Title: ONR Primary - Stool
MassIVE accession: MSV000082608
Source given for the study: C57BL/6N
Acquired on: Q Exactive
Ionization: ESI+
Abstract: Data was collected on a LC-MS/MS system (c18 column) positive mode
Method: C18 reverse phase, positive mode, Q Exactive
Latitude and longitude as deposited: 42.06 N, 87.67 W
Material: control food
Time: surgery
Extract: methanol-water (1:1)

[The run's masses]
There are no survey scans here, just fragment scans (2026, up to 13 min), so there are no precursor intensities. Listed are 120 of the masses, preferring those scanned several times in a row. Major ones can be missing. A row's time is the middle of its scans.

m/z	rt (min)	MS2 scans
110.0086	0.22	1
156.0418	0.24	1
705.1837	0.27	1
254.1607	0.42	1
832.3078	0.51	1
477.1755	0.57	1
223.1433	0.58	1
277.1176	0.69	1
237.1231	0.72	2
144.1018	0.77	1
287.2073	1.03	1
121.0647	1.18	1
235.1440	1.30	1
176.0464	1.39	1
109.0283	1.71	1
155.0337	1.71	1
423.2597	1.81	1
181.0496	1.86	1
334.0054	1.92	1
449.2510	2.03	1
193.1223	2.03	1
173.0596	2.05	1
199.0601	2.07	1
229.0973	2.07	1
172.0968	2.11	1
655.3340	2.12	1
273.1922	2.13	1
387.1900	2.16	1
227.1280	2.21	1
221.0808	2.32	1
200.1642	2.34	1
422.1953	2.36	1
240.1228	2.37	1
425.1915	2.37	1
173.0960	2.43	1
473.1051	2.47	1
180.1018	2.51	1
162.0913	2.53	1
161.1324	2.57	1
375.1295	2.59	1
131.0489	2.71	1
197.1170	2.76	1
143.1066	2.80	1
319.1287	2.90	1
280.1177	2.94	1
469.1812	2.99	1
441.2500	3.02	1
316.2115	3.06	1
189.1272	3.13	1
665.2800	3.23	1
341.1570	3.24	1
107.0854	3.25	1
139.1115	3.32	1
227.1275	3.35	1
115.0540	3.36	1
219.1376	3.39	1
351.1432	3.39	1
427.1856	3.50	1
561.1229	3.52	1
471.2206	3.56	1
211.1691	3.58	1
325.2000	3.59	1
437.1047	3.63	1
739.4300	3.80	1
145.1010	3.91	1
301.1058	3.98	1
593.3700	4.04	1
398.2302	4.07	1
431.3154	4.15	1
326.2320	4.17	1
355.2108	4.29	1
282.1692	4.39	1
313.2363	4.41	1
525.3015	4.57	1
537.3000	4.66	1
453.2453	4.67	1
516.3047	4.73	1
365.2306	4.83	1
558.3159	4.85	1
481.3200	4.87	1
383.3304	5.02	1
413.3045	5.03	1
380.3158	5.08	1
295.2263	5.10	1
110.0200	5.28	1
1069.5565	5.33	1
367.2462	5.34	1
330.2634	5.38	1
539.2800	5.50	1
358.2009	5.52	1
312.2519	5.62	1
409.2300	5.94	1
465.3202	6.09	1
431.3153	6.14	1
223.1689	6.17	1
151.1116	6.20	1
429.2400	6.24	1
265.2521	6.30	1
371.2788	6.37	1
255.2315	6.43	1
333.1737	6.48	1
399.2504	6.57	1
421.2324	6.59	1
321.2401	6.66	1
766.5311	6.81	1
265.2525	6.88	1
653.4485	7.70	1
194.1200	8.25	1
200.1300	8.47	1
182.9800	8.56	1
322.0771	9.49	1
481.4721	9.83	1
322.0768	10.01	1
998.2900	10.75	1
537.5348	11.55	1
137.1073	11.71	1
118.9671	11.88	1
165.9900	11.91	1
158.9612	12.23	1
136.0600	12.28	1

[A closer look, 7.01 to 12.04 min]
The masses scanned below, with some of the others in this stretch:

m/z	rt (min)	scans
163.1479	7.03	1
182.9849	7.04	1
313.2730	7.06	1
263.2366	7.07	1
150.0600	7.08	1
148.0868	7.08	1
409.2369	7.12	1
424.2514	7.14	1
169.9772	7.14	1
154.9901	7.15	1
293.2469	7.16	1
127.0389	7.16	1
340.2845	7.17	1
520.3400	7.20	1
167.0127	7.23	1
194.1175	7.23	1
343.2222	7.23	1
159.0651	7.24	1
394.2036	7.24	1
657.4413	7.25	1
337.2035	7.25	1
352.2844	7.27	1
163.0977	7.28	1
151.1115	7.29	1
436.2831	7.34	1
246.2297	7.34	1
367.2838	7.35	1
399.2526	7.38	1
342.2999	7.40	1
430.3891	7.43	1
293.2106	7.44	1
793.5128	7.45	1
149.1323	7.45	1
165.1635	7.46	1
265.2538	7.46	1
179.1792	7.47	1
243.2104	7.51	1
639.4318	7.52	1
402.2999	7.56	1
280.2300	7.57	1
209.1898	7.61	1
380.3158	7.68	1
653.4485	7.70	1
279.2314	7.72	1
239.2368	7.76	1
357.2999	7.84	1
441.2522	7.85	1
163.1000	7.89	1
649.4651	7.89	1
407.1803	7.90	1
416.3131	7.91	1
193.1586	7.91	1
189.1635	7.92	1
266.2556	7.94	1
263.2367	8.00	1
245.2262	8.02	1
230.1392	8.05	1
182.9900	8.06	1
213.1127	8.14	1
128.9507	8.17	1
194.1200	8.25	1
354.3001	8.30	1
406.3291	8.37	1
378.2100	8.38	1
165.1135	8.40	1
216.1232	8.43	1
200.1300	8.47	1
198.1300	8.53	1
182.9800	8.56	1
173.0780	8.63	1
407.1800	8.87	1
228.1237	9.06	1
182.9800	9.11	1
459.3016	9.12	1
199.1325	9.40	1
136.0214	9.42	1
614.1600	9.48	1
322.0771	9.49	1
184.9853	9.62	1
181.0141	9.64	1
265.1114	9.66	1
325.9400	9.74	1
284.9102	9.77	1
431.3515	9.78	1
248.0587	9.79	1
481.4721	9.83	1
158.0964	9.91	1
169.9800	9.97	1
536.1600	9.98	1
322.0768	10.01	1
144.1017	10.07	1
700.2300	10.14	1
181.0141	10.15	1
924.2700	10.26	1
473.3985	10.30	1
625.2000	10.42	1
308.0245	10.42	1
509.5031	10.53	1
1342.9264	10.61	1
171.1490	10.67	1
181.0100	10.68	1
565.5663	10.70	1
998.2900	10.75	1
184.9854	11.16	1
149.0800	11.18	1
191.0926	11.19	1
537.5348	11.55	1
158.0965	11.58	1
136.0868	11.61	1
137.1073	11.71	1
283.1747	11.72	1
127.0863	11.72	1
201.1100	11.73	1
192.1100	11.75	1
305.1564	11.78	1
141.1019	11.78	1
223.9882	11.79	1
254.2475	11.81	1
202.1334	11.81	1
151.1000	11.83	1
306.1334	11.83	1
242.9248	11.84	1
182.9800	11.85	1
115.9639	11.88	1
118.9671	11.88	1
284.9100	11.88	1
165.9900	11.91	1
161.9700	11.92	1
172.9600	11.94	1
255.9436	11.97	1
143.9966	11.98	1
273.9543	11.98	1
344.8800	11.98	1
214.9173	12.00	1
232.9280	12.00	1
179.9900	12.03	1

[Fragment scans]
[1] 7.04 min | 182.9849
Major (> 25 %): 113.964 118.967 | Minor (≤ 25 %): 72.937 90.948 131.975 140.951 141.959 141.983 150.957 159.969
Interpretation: Reads as inorganic or metal-containing ion. (p = 0.80)

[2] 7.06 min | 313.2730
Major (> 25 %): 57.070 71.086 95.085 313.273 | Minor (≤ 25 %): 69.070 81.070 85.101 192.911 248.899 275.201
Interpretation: A weak lead: MG 16:0, C19H38O4, [M+H-H2O]+. (p = 0.51).
Peak assignments: 57.070 = C4H9+; 69.070 = C5H9+; 71.086 = C5H11+; 81.070 = C6H9+; 85.101 = C6H13+; 95.085 = C7H11+; 313.273 = C19H37O3+ precursor

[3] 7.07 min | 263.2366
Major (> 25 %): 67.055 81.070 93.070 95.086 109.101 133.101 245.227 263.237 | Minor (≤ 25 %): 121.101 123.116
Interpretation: Composition C18H31O+; not identified further. (p = 1.00). Likely class: Fatty Acyls.
Peak assignments: 67.055 = C5H7+; 81.070 = C6H9+; 93.070 = C7H9+; 95.086 = C7H11+; 109.101 = C8H13+; 121.101 = C9H13+; 123.116 = C9H15+; 133.101 = C10H13+; 245.227 = C18H29+; 263.237 = C18H31O+ precursor

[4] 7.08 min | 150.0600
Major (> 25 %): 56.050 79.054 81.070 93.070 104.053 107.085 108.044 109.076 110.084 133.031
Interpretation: C5H12NO2S+; most likely C5H11NO2S as [M+H]+. No structure assigned.

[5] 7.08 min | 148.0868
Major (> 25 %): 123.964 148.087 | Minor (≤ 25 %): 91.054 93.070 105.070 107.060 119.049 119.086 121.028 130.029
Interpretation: C8H10N3+; most likely C8H9N3 as [M+H]+. No structure assigned.

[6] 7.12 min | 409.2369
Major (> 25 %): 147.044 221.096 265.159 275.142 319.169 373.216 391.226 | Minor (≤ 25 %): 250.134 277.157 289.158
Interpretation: Best ion formula, uncertain: C26H33O4+. (p = 0.74).
Peak assignments: 147.044 = C9H7O2+; 221.096 = C16H13O+; 250.134 = C18H18O+•; 265.159 = C19H21O+; 275.142 = C20H19O+; 289.158 = C21H21O+; 319.169 = C22H23O2+; 373.216 = C26H29O2+; 391.226 = C26H31O3+

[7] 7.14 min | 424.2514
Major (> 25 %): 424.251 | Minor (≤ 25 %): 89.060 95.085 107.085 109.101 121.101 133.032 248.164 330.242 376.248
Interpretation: Composition C23H38NO4S+; not identified further. (p = 0.96).
Peak assignments: 95.085 = C7H11+; 107.085 = C8H11+; 109.101 = C8H13+; 121.101 = C9H13+; 133.032 = C5H9O2S+; 248.164 = C15H22NO2+; 330.242 = C21H32NO2+; 376.248 = C22H34NO4+; 424.251 = C23H38NO4S+ precursor

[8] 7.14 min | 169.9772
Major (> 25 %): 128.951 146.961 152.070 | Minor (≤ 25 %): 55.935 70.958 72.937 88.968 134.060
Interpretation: Reads as inorganic or metal-containing ion. (p = 0.80)

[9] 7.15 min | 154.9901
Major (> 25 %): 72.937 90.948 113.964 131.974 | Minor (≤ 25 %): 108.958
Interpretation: Reads as inorganic or metal-containing ion. (p = 0.80)

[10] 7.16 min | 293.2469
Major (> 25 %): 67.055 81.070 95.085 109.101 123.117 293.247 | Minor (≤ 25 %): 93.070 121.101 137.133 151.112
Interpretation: A weak lead: FA 18:3 methyl ester, C19H32O2, [M+H]+. (p = 0.84).
Peak assignments: 67.055 = C5H7+; 81.070 = C6H9+; 93.070 = C7H9+; 95.085 = C7H11+; 109.101 = C8H13+; 121.101 = C9H13+; 123.117 = C9H15+; 137.133 = C10H17+; 151.112 = C10H15O+; 293.247 = C19H33O2+ precursor

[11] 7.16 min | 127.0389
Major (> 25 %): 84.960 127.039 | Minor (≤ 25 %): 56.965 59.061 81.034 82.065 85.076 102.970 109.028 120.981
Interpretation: Best ion formula, uncertain: C6H7O3+.

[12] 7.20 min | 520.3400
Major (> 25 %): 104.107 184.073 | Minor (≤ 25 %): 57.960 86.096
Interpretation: C26H51NO7P+; most likely C26H50NO7P as [M+H]+. No structure assigned. (p = 0.85). Likely class: Glycerophospholipids.
Peak assignments: 86.096 = C5H12N+; 104.107 = C5H14NO+; 184.073 = C5H15NO4P+

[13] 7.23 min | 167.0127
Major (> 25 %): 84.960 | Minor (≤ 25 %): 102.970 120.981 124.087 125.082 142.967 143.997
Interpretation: Probably not a sample metabolite as such: calcium adduct ion, CaC5H7N2O2+. (p = 0.86)

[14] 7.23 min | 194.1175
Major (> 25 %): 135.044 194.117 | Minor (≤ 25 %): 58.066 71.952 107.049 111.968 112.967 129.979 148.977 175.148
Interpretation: [M]+ of C11H16NO2; best candidate, uncertain: (4-carboxyphenyl)methyl-trimethylazanium, C[N+](C)(C)Cc1ccc(C(=O)O)cc1. (p = 0.50).
Chance of each structure for C11H16NO2 [M]+: (4-carboxyphenyl)methyl-trimethylazanium, C[N+](C)(C)Cc1ccc(C(=O)O)cc1 0.50; other 0.50
Peak assignments: 58.066 = C3H8N+; 107.049 = C7H7O+; 135.044 = C8H7O2+; 194.117 = C11H16NO2+ precursor

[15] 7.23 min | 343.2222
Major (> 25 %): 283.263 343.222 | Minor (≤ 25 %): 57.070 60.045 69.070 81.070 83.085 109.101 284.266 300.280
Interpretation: By mass alone: 109.101 C8H13+, 83.085 C6H11+, 81.070 C6H9+, 69.070 C5H9+, 60.045 C2H6NO+, 57.070 C4H9+. Formula: undetermined. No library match.

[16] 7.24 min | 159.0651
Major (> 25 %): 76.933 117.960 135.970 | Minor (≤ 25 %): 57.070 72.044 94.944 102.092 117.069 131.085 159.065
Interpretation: Reads as inorganic or metal-containing ion. A better scan would help confirm this. (p = 0.78)

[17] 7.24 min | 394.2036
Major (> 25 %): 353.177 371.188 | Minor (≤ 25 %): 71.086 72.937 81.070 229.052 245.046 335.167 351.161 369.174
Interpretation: By mass alone: 81.070 C6H9+, 71.086 C5H11+. Formula: undetermined. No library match.

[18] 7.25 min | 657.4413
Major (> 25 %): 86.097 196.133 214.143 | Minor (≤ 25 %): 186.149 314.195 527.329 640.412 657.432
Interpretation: Putatively Enniatin B (C33H57N3O9, [M+NH4]+): C(C)(C)C1OC(=O)C(C(C)C)N(C)C(=O)C(C(C)C)OC(=O)C(C(C)C)N(C)C(=O)C(C(C)C)OC(=O)C(C(C)C)N(C)C1=O.
Peak assignments: 86.097 = C5H12N+; 186.149 = C10H20NO2+; 196.133 = C11H18NO2+; 214.143 = C11H20NO3+; 314.195 = C16H28NO5+

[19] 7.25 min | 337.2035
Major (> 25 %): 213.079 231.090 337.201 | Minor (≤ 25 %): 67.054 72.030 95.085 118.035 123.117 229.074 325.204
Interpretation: By mass alone: 123.117 C9H15+, 95.085 C7H11+, 67.054 C5H7+. Formula: undetermined. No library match.

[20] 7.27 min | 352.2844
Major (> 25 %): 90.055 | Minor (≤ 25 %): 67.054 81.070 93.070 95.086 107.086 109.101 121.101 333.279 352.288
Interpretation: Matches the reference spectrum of FA 18:2 amide of alanine: C21H37NO3, ion [M+H]+. Compound class: N-acyl amide.
Peak assignments: 67.054 = C5H7+; 81.070 = C6H9+; 90.055 = C3H8NO2+; 93.070 = C7H9+; 95.086 = C7H11+; 107.086 = C8H11+; 109.101 = C8H13+; 121.101 = C9H13+; 352.288 = C21H38NO3+ precursor

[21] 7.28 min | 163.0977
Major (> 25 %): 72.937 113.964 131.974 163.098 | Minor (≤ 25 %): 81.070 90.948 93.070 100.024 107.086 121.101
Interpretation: Best ion formula, uncertain: C8H11N4+. This spectrum alone may not be enough to confirm it.

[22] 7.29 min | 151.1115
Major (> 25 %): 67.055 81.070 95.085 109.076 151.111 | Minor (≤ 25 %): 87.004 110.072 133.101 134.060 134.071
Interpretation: Composition C10H15O+; not identified further. (p = 1.00).
Peak assignments: 67.055 = C5H7+; 81.070 = C6H9+; 95.085 = C7H11+; 133.101 = C10H13+; 151.111 = C10H15O+ precursor

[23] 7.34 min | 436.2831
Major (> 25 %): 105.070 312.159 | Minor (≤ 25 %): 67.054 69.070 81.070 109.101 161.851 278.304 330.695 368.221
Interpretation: C28H38NO3+; most likely C28H37NO3 as [M+H]+. No structure assigned. (p = 0.94).
Peak assignments: 67.054 = C5H7+; 69.070 = C5H9+; 81.070 = C6H9+; 105.070 = C8H9+; 109.101 = C8H13+; 312.159 = C19H22NO3+; 368.221 = C23H30NO3+

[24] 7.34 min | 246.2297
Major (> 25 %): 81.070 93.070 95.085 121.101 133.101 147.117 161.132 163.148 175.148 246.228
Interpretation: Formula: undetermined. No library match.

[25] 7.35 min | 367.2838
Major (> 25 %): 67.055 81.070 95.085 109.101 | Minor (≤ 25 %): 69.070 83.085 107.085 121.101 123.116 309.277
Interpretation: Composition C22H39O4+; not identified further. (p = 0.99).
Peak assignments: 67.055 = C5H7+; 69.070 = C5H9+; 81.070 = C6H9+; 83.085 = C6H11+; 95.085 = C7H11+; 107.085 = C8H11+; 109.101 = C8H13+; 121.101 = C9H13+; 123.116 = C9H15+; 309.277 = C20H37O2+

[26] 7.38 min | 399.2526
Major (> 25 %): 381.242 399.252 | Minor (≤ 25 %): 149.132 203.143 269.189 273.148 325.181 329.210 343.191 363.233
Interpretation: Composition C25H35O4+; not identified further. (p = 1.00).
Peak assignments: 149.132 = C11H17+; 203.143 = C14H19O+; 269.189 = C19H25O+; 273.148 = C17H21O3+; 325.181 = C21H25O3+; 329.210 = C21H29O3+; 343.191 = C21H27O4+; 363.233 = C25H31O2+; 381.242 = C25H33O3+; 399.252 = C25H35O4+ precursor

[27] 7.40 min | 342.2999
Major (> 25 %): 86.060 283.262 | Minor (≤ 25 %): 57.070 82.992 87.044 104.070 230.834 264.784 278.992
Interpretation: Tentatively GABA-C16:0, CCCCCCCCCCCCCCCC(=O)NCCCC(=O)O or a related isomer (C20H39NO3, [M+H]+). (p = 0.66). Likely class: Fatty Acyls.
Peak assignments: 57.070 = C4H9+; 86.060 = C4H8NO+; 87.044 = C4H7O2+; 104.070 = C4H10NO2+; 283.262 = C18H35O2+

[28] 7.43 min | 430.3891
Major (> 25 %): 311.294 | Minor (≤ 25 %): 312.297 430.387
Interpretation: Composition C25H52NO4+; not identified further. (p = 0.93). Likely class: Fatty Acyls.
Chance of each structure for C25H52NO4 [M]+: bis(2-hydroxyethyl)-methyl-(2-octadecanoyloxyethyl)azanium, CCCCCCCCCCCCCCCCCC(=O)OCC[N+](C)(CCO)CCO 0.36; other 0.64
Peak assignments: 311.294 = C20H39O2+; 430.387 = C25H52NO4+ precursor

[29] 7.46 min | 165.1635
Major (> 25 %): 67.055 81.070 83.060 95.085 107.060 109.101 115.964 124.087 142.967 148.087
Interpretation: Losses from the precursor: C4H8 to 109.101. By mass alone: 109.101 C8H13+, 95.085 C7H11+, 81.070 C6H9+, 67.055 C5H7+. Formula: undetermined. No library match.

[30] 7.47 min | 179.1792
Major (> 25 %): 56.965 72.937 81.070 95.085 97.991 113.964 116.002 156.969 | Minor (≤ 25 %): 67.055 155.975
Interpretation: Composition C13H23+; not identified further. A better scan would help confirm this. Some main peaks are unassigned, so the spectrum may be mixed.

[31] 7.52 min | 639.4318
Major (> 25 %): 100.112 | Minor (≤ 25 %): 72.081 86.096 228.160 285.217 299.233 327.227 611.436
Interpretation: C33H59N4O8+; most likely C33H58N4O8 as [M+H]+. No structure assigned. (p = 0.98). Likely class: Peptidomimetics.
Peak assignments: 72.081 = C4H10N+; 86.096 = C5H12N+; 100.112 = C6H14N+; 228.160 = C12H22NO3+; 285.217 = C15H29N2O3+; 299.233 = C16H31N2O3+; 327.227 = C17H31N2O4+; 611.436 = C32H59N4O7+

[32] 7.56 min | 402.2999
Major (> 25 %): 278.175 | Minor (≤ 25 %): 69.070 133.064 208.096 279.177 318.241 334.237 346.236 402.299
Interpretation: C25H40NO3+; most likely C25H39NO3 as [M+H]+. No structure assigned. (p = 0.95).
Chance of each structure for C25H39NO3 [M+H]+: CCCCCC1=C(NCC(C)C)C(O)=C(CC=C(C)CCC=C(C)C)C(=O)C1=O 0.42; CCCCCC1=C(NCCCC)C(O)=C(CC=C(C)CCC=C(C)C)C(=O)C1=O 0.25; CCCCCc1cc(O)c(CC=C(C)CCC=C(C)C)c(O)c1C(=O)NC(C)C 0.05; other 0.28
Peak assignments: 69.070 = C5H9+; 133.064 = C9H9O+; 208.096 = C11H14NO3+; 278.175 = C16H24NO3+; 318.241 = C20H32NO2+; 334.237 = C20H32NO3+; 346.236 = C21H32NO3+; 402.299 = C25H40NO3+ precursor

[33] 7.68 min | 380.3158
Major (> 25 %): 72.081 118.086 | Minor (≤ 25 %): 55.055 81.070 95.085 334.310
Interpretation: C23H42NO3+; most likely C23H41NO3 as [M+H]+. No structure assigned. (p = 0.97).
Peak assignments: 55.055 = C4H7+; 72.081 = C4H10N+; 81.070 = C6H9+; 95.085 = C7H11+; 118.086 = C5H12NO2+; 334.310 = C22H40NO+

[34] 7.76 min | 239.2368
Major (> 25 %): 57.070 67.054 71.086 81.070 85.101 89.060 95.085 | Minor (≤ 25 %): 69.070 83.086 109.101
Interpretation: Composition C16H31O+; not identified further. (p = 1.00). Likely class: Fatty Acyls.
Peak assignments: 57.070 = C4H9+; 67.054 = C5H7+; 69.070 = C5H9+; 71.086 = C5H11+; 81.070 = C6H9+; 83.086 = C6H11+; 85.101 = C6H13+; 95.085 = C7H11+; 109.101 = C8H13+

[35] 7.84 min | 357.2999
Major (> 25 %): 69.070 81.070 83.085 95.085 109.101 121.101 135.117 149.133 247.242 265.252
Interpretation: Lipid MG 18:1 (C21H40O4, [M+H]+); chains and positions are not fixed. (p = 0.97).
Peak assignments: 69.070 = C5H9+; 81.070 = C6H9+; 83.085 = C6H11+; 95.085 = C7H11+; 109.101 = C8H13+; 121.101 = C9H13+; 135.117 = C10H15+; 149.133 = C11H17+; 247.242 = C18H31+; 265.252 = C18H33O+

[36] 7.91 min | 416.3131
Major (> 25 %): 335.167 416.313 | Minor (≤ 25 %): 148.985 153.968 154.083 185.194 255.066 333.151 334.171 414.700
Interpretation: Composition C24H43NNaO3+; not identified further. This ion alone may not settle the call.

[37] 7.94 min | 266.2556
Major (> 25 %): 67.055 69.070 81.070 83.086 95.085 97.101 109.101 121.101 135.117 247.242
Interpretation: A weak lead: FA 18:1, C18H34O2, [M+H-H2O]+. The selected precursor is its M+1 isotope peak. (p = 0.58)

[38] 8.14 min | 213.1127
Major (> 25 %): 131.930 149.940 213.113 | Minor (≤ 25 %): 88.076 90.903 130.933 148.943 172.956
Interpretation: Reads as inorganic or metal-containing ion. (p = 0.80)

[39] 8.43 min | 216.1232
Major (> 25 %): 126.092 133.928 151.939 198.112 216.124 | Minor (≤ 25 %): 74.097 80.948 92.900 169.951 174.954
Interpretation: Losses from the precursor: H2O to 198.112. By mass alone: 126.092 C7H12NO+. Formula: undetermined. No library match.

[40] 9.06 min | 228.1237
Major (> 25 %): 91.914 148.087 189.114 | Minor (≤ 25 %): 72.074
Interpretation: Best ion formula, uncertain: C12H14N5+. (p = 0.68).
Peak assignments: 148.087 = C8H10N3+; 189.114 = C10H13N4+

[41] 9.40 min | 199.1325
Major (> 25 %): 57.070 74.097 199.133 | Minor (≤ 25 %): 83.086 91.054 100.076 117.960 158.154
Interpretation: Best ion formula, uncertain: C11H19O3+. This spectrum alone may not be enough to confirm it.

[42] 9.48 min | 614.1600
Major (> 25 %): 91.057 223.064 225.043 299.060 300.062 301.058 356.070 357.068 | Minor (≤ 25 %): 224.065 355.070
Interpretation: Reads as siloxane background ion. (p = 0.95)

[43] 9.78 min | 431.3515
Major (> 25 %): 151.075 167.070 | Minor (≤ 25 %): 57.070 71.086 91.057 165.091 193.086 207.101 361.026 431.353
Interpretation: C28H47O3+; most likely C28H46O3 as [M+H]+. No structure assigned. (p = 0.74).
Chance of each structure for C28H46O3 [M+H]+: CC(=CCC1=C(O)C(C)=C(C)C(=O)C1=O)CCCC(C)CCCC(C)CCCC(C)C 0.25; CC1=C(C)C2=C(CCC(C)(CCCC(C)CCCC(C)CCCC(C)C)O2)C(=O)C1=O 0.19; 2-hexadecyl-2,7,8-trimethyl-3,4-dihydrochromene-5,6-dione, CCCCCCCCCCCCCCCCC1(C)CCC2=C(O1)C(C)=C(C)C(=O)C2=O 0.03; other 0.53
Peak assignments: 57.070 = C4H9+; 71.086 = C5H11+; 151.075 = C9H11O2+; 165.091 = C10H13O2+; 167.070 = C9H11O3+; 193.086 = C11H13O3+; 207.101 = C12H15O3+; 431.353 = C28H47O3+ precursor

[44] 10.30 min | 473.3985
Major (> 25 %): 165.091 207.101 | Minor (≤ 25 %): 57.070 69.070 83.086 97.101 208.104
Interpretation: alpha-TOCHOPHERYL ACETATE, C31H52O3, [M+H]+, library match (level 2). SMILES CC(=O)Oc1c(C)c(C)c2c(c1C)CCC(C)(CCCC(C)CCCC(C)CCCC(C)C)O2 The spectrum does not place double bonds or branches.
Peak assignments: 57.070 = C4H9+; 69.070 = C5H9+; 83.086 = C6H11+; 97.101 = C7H13+; 165.091 = C10H13O2+; 207.101 = C12H15O3+

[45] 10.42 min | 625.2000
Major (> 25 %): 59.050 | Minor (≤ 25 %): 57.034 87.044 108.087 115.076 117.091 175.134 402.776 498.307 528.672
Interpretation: By mass alone: 117.091 C6H13O2+, 87.044 C4H7O2+, 59.050 C3H7O+, 57.034 C3H5O+. Formula: undetermined. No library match.

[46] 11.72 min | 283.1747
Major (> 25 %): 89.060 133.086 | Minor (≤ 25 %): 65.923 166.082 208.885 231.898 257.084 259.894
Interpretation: [M+H]+ of C12H26O7, probably Hexaethylene glycol, OCCOCCOCCOCCOCCOCCO. (p = 0.84). Likely class: Organooxygen compounds.
Chance of each structure for C12H26O7 [M+H]+: Hexaethylene glycol, OCCOCCOCCOCCOCCOCCO 0.84; other 0.16
Peak assignments: 89.060 = C4H9O2+ (*CCOCCO); 133.086 = C6H13O3+ (*CCOCCOCCO)

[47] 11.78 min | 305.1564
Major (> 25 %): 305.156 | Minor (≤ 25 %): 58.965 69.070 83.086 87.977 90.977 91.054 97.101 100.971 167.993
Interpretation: Appears at about the same time as scan 46, and together they fit one molecule, C12H26O7, as [M+H]+ there and [M+Na]+ here. The ion is then C12H26NaO7+.

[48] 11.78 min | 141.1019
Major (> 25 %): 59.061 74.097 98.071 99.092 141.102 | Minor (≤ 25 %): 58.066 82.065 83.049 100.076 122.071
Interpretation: Composition C7H13N2O+; not identified further. (p = 1.00).
Peak assignments: 58.066 = C3H8N+; 59.061 = C2H7N2+; 74.097 = C4H12N+; 82.065 = C5H8N+; 83.049 = C5H7O+; 99.092 = C5H11N2+; 100.076 = C5H10NO+; 141.102 = C7H13N2O+ precursor

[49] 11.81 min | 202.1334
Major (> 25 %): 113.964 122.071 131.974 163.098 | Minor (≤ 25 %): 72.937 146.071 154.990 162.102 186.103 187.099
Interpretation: Best ion formula, uncertain: C12H16N3+. This ion alone may not settle the call. Some main peaks are unassigned, so the spectrum may be mixed.

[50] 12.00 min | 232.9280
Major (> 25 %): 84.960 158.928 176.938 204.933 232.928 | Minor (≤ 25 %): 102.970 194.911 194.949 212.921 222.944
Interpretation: Reads as inorganic or metal-containing ion. (p = 0.80)

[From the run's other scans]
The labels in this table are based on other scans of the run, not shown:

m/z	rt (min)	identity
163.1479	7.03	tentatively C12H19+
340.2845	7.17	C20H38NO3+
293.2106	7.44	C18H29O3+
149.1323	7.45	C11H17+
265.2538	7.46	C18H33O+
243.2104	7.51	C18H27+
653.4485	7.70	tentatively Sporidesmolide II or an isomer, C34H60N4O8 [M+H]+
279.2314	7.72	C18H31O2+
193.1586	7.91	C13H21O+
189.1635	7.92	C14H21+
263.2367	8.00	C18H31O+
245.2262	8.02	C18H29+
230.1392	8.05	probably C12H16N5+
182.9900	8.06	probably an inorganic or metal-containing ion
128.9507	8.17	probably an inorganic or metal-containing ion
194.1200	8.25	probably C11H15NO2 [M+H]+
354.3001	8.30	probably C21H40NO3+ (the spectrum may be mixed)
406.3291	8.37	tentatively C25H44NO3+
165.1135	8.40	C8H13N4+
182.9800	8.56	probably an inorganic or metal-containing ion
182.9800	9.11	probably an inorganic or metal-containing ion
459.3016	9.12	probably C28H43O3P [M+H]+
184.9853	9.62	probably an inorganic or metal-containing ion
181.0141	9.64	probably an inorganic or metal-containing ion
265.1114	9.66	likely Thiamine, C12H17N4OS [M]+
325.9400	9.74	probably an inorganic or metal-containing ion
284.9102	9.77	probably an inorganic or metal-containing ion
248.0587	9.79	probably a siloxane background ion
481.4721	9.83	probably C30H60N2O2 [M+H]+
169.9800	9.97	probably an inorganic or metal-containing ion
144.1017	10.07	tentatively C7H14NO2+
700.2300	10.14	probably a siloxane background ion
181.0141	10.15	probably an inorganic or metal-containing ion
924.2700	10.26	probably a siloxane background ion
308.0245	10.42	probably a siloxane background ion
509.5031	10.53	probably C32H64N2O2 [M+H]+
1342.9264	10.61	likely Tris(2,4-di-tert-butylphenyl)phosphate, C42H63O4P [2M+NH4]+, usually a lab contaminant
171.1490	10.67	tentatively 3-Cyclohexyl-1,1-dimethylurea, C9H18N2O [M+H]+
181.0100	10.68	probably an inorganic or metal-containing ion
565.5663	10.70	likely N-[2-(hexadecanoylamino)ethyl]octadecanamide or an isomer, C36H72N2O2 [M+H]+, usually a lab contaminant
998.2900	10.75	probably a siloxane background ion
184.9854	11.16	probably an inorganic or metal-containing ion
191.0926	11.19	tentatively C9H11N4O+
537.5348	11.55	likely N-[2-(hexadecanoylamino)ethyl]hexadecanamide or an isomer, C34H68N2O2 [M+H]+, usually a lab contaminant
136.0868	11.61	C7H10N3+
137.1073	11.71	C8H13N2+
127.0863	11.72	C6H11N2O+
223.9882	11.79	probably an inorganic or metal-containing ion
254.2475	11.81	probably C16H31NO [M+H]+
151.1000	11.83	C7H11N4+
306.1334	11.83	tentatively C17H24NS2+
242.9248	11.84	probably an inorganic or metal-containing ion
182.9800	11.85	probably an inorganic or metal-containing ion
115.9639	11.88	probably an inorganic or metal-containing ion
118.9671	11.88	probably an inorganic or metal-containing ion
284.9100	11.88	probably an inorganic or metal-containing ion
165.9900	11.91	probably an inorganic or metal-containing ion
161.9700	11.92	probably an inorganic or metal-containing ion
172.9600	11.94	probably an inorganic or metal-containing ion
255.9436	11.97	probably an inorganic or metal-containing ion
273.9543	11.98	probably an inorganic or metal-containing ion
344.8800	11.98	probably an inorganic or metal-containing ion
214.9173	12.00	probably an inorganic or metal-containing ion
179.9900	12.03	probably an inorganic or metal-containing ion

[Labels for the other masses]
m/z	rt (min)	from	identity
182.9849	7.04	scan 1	probably an inorganic or metal-containing ion
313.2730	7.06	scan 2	tentatively MG 16:0, C19H38O4 [M+H-H2O]+
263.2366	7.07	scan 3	C18H31O+
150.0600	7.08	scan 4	probably C5H11NO2S [M+H]+
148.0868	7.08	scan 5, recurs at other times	probably C8H9N3 [M+H]+ (perhaps background, or a peak's tail)
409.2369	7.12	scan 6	tentatively C26H33O4+
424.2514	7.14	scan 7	C23H38NO4S+
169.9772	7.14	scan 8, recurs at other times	probably an inorganic or metal-containing ion (perhaps background, or a peak's tail)
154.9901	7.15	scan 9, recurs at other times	probably an inorganic or metal-containing ion (perhaps background, or a peak's tail)
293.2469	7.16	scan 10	tentatively FA 18:3 methyl ester, C19H32O2 [M+H]+
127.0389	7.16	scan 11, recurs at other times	tentatively C6H7O3+ (perhaps background, or a peak's tail)
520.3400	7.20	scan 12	probably C26H50NO7P [M+H]+
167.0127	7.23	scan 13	probably a calcium adduct ion
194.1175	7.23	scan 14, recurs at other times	tentatively (4-carboxyphenyl)methyl-trimethylazanium, C11H16NO2 [M]+, usually a lab contaminant (perhaps background, or a peak's tail)
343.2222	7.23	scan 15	unassigned
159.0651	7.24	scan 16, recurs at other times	probably an inorganic or metal-containing ion (perhaps background, or a peak's tail)
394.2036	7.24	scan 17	unassigned
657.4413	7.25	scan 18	putatively Enniatin B, C33H57N3O9 [M+NH4]+
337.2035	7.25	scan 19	unassigned
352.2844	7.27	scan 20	putatively FA 18:2 amide of alanine, C21H37NO3 [M+H]+
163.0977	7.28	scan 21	tentatively C8H11N4+
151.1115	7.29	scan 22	C10H15O+
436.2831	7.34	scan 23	probably C28H37NO3 [M+H]+
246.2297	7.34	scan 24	unassigned
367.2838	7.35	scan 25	C22H39O4+
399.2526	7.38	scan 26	C25H35O4+
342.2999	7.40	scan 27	tentatively GABA-C16:0 or an isomer, C20H39NO3 [M+H]+
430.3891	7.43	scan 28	C25H52NO4+
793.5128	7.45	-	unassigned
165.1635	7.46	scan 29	unassigned
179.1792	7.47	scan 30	probably C13H23+ (the spectrum may be mixed)
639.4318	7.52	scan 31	probably C33H58N4O8 [M+H]+
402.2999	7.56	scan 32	probably C25H39NO3 [M+H]+
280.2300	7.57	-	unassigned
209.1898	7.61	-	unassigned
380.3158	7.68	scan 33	probably C23H41NO3 [M+H]+
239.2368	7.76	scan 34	C16H31O+
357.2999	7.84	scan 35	MG 18:1, C21H40O4 [M+H]+
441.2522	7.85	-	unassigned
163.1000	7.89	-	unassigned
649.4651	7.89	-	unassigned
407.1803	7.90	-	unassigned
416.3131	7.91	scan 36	probably C24H43NNaO3+
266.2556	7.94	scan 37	perhaps an isotope peak of C18H33O+
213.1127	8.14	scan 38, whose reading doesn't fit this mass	unassigned
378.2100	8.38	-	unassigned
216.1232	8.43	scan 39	unassigned
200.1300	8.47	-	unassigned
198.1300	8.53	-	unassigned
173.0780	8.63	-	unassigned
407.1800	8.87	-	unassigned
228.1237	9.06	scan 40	tentatively C12H14N5+
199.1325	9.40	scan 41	tentatively C11H19O3+
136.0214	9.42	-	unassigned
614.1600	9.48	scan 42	probably a siloxane background ion
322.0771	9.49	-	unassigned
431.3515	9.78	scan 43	probably C28H46O3 [M+H]+
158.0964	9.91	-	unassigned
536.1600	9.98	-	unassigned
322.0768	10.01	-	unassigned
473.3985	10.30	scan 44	putatively alpha-TOCHOPHERYL ACETATE or an isomer, C31H52O3 [M+H]+
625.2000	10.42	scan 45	unassigned
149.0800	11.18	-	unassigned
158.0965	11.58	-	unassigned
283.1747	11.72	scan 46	likely Hexaethylene glycol, C12H26O7 [M+H]+, usually a lab contaminant
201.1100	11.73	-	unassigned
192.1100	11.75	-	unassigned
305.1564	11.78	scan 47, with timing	probably [M+Na]+ of the molecule that gives 283.1747 (likely Hexaethylene glycol), usually a lab contaminant
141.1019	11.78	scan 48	C7H13N2O+
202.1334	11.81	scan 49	tentatively C12H16N3+ (the spectrum may be mixed)
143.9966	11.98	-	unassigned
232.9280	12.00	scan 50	probably an inorganic or metal-containing ion

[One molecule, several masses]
- At 11.72 min, 2 masses probably come from one molecule, likely Hexaethylene glycol (C12H26O7), usually a lab contaminant: 283.1747 [M+H]+ and 305.1564 [M+Na]+.